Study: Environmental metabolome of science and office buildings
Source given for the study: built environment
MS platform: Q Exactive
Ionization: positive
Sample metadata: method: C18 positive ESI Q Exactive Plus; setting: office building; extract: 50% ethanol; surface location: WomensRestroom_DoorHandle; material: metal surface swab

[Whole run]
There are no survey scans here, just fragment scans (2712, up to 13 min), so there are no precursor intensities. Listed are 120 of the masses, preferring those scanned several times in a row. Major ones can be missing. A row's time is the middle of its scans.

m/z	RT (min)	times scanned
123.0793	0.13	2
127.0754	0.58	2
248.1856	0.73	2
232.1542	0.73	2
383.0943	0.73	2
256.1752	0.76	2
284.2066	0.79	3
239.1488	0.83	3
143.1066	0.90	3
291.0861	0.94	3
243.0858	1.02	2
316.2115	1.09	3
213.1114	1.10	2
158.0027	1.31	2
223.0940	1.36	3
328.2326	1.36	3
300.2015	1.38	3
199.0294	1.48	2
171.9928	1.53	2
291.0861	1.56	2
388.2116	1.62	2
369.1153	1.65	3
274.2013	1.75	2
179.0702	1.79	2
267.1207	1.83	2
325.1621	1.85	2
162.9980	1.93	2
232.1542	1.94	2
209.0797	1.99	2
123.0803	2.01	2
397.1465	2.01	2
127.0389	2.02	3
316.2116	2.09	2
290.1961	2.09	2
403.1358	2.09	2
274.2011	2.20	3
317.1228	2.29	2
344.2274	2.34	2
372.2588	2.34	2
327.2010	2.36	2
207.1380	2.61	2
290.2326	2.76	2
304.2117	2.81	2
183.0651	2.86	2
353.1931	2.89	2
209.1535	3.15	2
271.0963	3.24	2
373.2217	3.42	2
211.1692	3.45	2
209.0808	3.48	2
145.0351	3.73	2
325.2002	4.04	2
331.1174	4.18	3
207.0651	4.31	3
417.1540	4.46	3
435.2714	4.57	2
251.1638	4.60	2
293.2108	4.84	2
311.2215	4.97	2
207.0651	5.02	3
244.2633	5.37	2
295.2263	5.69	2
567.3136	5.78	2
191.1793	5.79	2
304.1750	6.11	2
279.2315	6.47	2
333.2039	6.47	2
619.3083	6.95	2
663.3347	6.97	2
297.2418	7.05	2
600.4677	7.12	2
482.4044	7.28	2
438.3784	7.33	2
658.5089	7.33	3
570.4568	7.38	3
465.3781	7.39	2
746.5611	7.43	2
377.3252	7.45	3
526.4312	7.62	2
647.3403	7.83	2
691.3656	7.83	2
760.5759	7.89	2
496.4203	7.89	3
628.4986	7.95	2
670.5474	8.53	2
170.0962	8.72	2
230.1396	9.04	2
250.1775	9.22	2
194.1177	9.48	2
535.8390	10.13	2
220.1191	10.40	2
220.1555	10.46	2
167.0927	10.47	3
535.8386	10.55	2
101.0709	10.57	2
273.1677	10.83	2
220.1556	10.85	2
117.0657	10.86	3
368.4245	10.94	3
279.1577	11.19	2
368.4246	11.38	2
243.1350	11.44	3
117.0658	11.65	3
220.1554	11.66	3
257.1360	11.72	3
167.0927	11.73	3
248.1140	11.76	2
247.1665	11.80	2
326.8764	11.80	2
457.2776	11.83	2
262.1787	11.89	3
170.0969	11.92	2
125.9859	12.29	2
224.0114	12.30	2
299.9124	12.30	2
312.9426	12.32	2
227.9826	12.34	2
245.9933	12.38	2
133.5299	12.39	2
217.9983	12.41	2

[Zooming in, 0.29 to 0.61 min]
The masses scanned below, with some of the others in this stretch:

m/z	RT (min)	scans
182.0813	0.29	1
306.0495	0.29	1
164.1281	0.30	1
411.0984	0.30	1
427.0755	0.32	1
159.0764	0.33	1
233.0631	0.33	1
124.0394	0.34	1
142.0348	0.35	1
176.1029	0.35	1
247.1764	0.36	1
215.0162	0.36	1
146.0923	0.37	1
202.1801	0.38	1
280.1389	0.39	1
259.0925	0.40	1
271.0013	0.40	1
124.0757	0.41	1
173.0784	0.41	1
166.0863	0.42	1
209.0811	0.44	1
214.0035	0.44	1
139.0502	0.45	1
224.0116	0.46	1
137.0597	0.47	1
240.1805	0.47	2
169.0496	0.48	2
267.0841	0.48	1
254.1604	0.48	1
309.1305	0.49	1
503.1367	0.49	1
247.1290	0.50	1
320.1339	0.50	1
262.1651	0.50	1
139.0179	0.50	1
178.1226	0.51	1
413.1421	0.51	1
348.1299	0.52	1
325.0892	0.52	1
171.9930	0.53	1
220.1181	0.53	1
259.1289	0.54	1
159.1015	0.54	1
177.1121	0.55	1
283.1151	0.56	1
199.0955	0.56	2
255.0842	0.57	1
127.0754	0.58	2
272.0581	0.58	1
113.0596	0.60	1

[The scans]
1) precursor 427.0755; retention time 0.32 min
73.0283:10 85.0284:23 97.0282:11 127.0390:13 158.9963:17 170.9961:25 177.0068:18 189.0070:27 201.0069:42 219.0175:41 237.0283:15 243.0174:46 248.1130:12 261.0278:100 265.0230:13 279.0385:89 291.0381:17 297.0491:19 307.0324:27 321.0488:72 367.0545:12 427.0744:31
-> Mass differences fit C2H4O2 to 367.0545, C6H10O5 to 265.0230. Low-mass fragments fit 127.0390 C6H7O3+, 97.0282 C5H5O2+, 85.0284 C4H5O2+, 73.0283 C3H5O2+.

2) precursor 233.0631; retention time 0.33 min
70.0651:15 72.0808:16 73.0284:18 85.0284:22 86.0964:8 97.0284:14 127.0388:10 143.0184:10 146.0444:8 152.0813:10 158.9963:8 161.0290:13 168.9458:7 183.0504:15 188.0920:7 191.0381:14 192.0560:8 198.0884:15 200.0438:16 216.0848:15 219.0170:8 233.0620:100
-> Low-mass fragments fit 152.0813 C7H10N3O+, 97.0284 C5H5O2+, 73.0284 C3H5O2+, 70.0651 C4H8N+. Commonly read as 70.0651 (proline immonium), though other structures fit.

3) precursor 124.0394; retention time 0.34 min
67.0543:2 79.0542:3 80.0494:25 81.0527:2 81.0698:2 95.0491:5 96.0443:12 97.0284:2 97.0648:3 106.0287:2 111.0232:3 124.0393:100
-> Tentatively nicotinic acid, O=C(O)c1cccnc1 (C6H5NO2, [M+H]+). Estimated probability 0.69.
Chance of each structure for C6H5NO2 [M+H]+: nicotinic acid, O=C(O)c1cccnc1, p=0.69 | Isonicotinic acid, O=C(O)c1ccncc1, p=0.07 | none of these, p=0.24

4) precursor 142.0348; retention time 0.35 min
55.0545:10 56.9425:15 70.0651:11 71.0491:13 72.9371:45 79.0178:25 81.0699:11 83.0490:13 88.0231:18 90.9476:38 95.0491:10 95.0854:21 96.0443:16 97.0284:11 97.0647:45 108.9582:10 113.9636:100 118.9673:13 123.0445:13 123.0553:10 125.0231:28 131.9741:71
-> Not annotated.

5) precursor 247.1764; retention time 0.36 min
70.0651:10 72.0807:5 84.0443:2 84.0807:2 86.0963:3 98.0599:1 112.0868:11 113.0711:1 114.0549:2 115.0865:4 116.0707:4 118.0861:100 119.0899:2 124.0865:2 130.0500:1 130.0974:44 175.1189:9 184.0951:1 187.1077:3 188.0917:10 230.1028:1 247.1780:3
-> Best ion formula, uncertain: C10H23N4O3+. Another ion of the same compound would help confirm this. Estimated probability 0.52.

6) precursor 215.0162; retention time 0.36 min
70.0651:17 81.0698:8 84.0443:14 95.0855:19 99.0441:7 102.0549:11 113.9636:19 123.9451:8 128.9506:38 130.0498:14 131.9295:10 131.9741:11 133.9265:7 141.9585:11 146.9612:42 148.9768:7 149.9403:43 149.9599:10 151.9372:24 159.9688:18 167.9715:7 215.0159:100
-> Likely inorganic or metal-containing ion. Estimated probability 0.80.

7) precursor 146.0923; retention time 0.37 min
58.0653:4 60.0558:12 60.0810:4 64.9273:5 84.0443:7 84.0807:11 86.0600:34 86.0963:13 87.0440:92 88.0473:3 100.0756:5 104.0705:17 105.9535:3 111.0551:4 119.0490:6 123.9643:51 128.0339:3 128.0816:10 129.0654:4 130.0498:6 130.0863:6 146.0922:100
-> Tentatively 4-guanidinobutanoic acid, NC(N)=NCCCC(=O)O (C5H11N3O2, [M+H]+). Estimated probability 0.56.
Chance of each structure for C5H11N3O2 [M+H]+: 4-guanidinobutanoic acid, NC(N)=NCCCC(=O)O, p=0.56 | 4-(hydrazinylmethylideneamino)butanoic acid, NN=CNCCCC(=O)O, p=0.07 | none of these, p=0.37

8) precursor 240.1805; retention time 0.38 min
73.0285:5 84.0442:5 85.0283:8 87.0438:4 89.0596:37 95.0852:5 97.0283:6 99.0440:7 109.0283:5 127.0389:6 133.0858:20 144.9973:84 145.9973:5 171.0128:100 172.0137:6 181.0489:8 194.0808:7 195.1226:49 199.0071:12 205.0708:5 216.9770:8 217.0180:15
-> Likely formula C10H22O5 ([M+NH4]+, ion C10H26NO5+). Much of the strong signal is not assigned to this ion.

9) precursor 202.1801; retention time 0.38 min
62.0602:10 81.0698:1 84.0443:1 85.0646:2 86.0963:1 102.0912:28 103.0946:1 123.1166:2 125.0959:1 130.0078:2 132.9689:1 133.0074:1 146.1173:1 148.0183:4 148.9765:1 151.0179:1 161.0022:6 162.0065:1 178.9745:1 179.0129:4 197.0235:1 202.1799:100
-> Tentatively 4-Hydroxy-1-(2-hydroxyethyl)-2,2,6,6-tetramethylpiperidine, CC1(C)CC(O)CC(C)(C)N1CCO or a related isomer (C11H23NO2, [M+H]+). Estimated probability 0.61.
Chance of each structure for C11H23NO2 [M+H]+: 4-Hydroxy-1-(2-hydroxyethyl)-2,2,6,6-tetramethylpiperidine, CC1(C)CC(O)CC(C)(C)N1CCO, p=0.37 | 1-hydroxy-2,2,6-trimethyl-6-propylpiperidin-4-ol, CCCC1(C)CC(O)CC(C)(C)N1O, p=0.06 | 1-(2-hydroxyethyl)-2,2,5,5-tetramethylpiperidin-4-ol, CC1(C)CN(CCO)C(C)(C)CC1O, p=0.05 | none of these, p=0.52

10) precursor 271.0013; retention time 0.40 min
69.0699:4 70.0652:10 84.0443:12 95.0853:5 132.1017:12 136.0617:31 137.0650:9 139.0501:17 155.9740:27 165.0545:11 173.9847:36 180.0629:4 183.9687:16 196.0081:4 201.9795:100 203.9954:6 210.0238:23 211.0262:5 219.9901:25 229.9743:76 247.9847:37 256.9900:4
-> Low-mass fragments fit 70.0652 C4H8N+.

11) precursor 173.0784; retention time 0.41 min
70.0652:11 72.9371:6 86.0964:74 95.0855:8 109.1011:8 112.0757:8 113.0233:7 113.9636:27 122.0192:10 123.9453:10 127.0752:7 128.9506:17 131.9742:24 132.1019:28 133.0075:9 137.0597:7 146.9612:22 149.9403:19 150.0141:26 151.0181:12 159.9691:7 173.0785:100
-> Low-mass fragments fit 113.0233 C5H5O3+, 70.0652 C4H8N+.

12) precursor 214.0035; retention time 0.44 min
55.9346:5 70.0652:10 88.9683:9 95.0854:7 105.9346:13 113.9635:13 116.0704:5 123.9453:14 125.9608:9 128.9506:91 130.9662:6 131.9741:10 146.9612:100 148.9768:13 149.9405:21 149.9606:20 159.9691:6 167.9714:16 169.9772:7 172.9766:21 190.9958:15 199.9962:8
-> Likely inorganic or metal-containing ion. Estimated probability 0.80.

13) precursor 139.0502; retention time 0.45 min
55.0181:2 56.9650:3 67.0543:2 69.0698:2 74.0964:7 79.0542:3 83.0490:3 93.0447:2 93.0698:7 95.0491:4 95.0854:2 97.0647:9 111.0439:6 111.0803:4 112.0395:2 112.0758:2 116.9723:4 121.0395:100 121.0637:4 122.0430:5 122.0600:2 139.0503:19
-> Tentatively Urocanic acid, O=C(O)C=Cc1cnc[nH]1 (C6H6N2O2, [M+H]+). Estimated probability 0.63.
Chance of each structure for C6H6N2O2 [M+H]+: Urocanic acid, O=C(O)C=Cc1cnc[nH]1, p=0.63 | none of these, p=0.37

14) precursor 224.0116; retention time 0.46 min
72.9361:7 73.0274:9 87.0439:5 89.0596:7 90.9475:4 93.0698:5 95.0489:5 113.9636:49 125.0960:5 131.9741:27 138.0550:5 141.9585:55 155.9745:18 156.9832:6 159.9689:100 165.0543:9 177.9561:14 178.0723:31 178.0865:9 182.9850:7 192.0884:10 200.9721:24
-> Reads as iron adduct ion (FeC7H10N3O2+). Estimated probability 0.86.

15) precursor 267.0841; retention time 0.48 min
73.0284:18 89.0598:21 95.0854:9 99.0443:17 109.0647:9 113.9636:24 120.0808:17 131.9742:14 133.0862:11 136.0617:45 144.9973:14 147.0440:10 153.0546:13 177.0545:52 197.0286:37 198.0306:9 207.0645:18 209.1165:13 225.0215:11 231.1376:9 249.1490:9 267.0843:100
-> Low-mass fragments fit 136.0617 C5H6N5+, 120.0808 C8H10N+, 99.0443 C5H7O2+, 89.0598 C4H9O2+, 73.0284 C3H5O2+. Commonly read as 136.0617 (protonated adenine), 120.0808 (phenylalanine immonium), 89.0598 (polyethylene glycol unit), though other structures fit.

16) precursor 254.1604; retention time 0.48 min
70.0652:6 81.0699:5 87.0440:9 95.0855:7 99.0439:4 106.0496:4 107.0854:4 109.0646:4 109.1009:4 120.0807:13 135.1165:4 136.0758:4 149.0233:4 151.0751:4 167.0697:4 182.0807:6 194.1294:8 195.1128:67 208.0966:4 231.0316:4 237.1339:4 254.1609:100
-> The ion is C10H24NO6+. A better scan would help confirm this.

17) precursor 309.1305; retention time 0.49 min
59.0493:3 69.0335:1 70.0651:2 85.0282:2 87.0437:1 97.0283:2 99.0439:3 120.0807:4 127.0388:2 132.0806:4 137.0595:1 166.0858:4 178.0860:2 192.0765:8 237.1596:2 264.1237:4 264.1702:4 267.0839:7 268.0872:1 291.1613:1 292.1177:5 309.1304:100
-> Best ion formula, uncertain: C12H17N6O4+. Another ion of the same compound would help confirm this. Estimated probability 0.50.

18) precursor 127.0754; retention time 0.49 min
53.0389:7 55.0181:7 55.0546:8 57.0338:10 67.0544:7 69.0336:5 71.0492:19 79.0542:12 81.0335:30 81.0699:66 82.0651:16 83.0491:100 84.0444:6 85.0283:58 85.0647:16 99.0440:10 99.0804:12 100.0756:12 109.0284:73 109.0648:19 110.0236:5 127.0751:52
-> Likely formula C7H10O2 ([M+H]+, ion C7H11O2+). Estimated probability 0.80.

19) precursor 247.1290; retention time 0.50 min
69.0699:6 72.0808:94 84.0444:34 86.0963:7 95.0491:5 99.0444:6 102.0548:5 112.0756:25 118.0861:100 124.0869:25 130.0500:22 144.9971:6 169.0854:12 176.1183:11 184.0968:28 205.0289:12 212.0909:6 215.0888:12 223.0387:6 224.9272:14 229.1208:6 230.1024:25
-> Tentatively gamma-glutamylvaline, CC(C)C(NC(=O)CCC(N)C(=O)O)C(=O)O (C10H18N2O5, [M+H]+). Estimated probability 0.66.
Chance of each structure for C10H18N2O5 [M+H]+: gamma-glutamylvaline, CC(C)C(NC(=O)CCC(N)C(=O)O)C(=O)O, p=0.66 | 2-amino-5-[[(1S)-1-carboxybutyl]amino]-5-oxopentanoic acid, CCCC(NC(=O)CCC(N)C(=O)O)C(=O)O, p=0.04 | none of these, p=0.30

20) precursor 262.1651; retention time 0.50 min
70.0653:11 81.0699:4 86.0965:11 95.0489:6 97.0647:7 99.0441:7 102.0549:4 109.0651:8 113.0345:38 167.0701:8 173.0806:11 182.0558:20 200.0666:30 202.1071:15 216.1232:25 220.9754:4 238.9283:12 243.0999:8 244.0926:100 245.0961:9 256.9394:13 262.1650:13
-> Best ion formula, uncertain: C12H24NO5+. A better scan would help confirm this.

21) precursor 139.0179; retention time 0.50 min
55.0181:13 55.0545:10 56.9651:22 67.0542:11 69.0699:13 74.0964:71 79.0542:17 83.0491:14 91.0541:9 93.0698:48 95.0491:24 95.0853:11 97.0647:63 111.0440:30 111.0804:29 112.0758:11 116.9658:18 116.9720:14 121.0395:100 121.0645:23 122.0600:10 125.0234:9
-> Low-mass fragments fit 55.0545 C4H7+.

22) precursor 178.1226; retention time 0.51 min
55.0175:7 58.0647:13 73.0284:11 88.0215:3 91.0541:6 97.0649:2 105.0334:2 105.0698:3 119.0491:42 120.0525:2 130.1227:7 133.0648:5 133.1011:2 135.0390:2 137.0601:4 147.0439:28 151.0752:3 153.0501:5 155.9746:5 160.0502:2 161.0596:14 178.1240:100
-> Mass differences fit C2H7N to 133.0648, C3H9N to 119.0491. Low-mass fragments fit 105.0698 C8H9+, 97.0649 C6H9O+, 91.0541 C7H7+, 58.0647 C3H8N+, 55.0175 C3H3O+. Commonly read as 91.0541 (benzyl or tropylium), though other structures fit.

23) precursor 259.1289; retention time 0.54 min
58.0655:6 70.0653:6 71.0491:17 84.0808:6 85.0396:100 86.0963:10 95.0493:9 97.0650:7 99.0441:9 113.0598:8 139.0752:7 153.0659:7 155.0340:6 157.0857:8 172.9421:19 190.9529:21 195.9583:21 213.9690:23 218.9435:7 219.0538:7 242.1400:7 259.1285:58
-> Best ion formula, uncertain: C11H19N2O5+. Estimated probability 0.68.

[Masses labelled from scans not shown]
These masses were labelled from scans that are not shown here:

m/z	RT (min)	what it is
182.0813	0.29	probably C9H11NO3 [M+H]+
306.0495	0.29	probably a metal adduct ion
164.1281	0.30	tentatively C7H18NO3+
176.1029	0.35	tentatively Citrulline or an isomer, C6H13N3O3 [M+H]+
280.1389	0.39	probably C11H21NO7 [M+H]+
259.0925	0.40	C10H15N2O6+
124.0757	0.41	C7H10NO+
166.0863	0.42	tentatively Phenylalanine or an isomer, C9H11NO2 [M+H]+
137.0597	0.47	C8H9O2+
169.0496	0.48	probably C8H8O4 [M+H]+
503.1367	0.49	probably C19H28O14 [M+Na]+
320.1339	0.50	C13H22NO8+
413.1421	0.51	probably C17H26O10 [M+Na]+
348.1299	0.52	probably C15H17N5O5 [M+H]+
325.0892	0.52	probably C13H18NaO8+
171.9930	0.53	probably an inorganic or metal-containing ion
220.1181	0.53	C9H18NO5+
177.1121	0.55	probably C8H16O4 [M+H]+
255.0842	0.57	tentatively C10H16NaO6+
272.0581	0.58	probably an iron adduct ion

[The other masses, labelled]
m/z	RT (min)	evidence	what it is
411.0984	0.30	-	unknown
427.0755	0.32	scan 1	unknown
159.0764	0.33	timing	probably [M+H-NH3]+ of the molecule that gives 176.1029 (tentatively Citrulline or an isomer)
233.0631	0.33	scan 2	unknown
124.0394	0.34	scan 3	tentatively nicotinic acid, C6H5NO2 [M+H]+
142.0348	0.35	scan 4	unknown
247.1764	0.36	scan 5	tentatively C10H23N4O3+
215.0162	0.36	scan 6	probably an inorganic or metal-containing ion
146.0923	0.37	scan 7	tentatively 4-guanidinobutanoic acid, C5H11N3O2 [M+H]+
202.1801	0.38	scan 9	tentatively 4-Hydroxy-1-(2-hydroxyethyl)-2,2,6,6-tetramethylpiperidine or an isomer, C11H23NO2 [M+H]+, usually a lab contaminant
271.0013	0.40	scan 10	unknown
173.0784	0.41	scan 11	unknown
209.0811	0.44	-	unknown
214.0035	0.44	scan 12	probably an inorganic or metal-containing ion
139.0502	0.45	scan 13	tentatively Urocanic acid, C6H6N2O2 [M+H]+
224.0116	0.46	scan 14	probably an iron adduct ion
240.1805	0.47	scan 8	probably C10H22O5 [M+NH4]+ (the spectrum may be mixed)
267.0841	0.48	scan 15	unknown
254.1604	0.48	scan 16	probably C10H24NO6+
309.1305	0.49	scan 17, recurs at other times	tentatively C12H17N6O4+ (perhaps background, or a peak's tail)
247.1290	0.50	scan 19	tentatively gamma-glutamylvaline, C10H18N2O5 [M+H]+
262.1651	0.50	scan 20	tentatively C12H24NO5+
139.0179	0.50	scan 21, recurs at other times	unknown (perhaps background, or a peak's tail)
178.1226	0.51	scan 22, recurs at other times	unknown (perhaps background, or a peak's tail)
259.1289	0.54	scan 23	tentatively C11H19N2O5+
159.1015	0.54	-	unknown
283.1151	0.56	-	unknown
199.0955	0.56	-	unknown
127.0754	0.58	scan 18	probably C7H10O2 [M+H]+
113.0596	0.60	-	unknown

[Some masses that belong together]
- At 0.35 min, 2 masses probably come from one molecule, tentatively Citrulline or an isomer (C6H13N3O3): 176.1029 [M+H]+ and 159.0764 [M+H-NH3]+.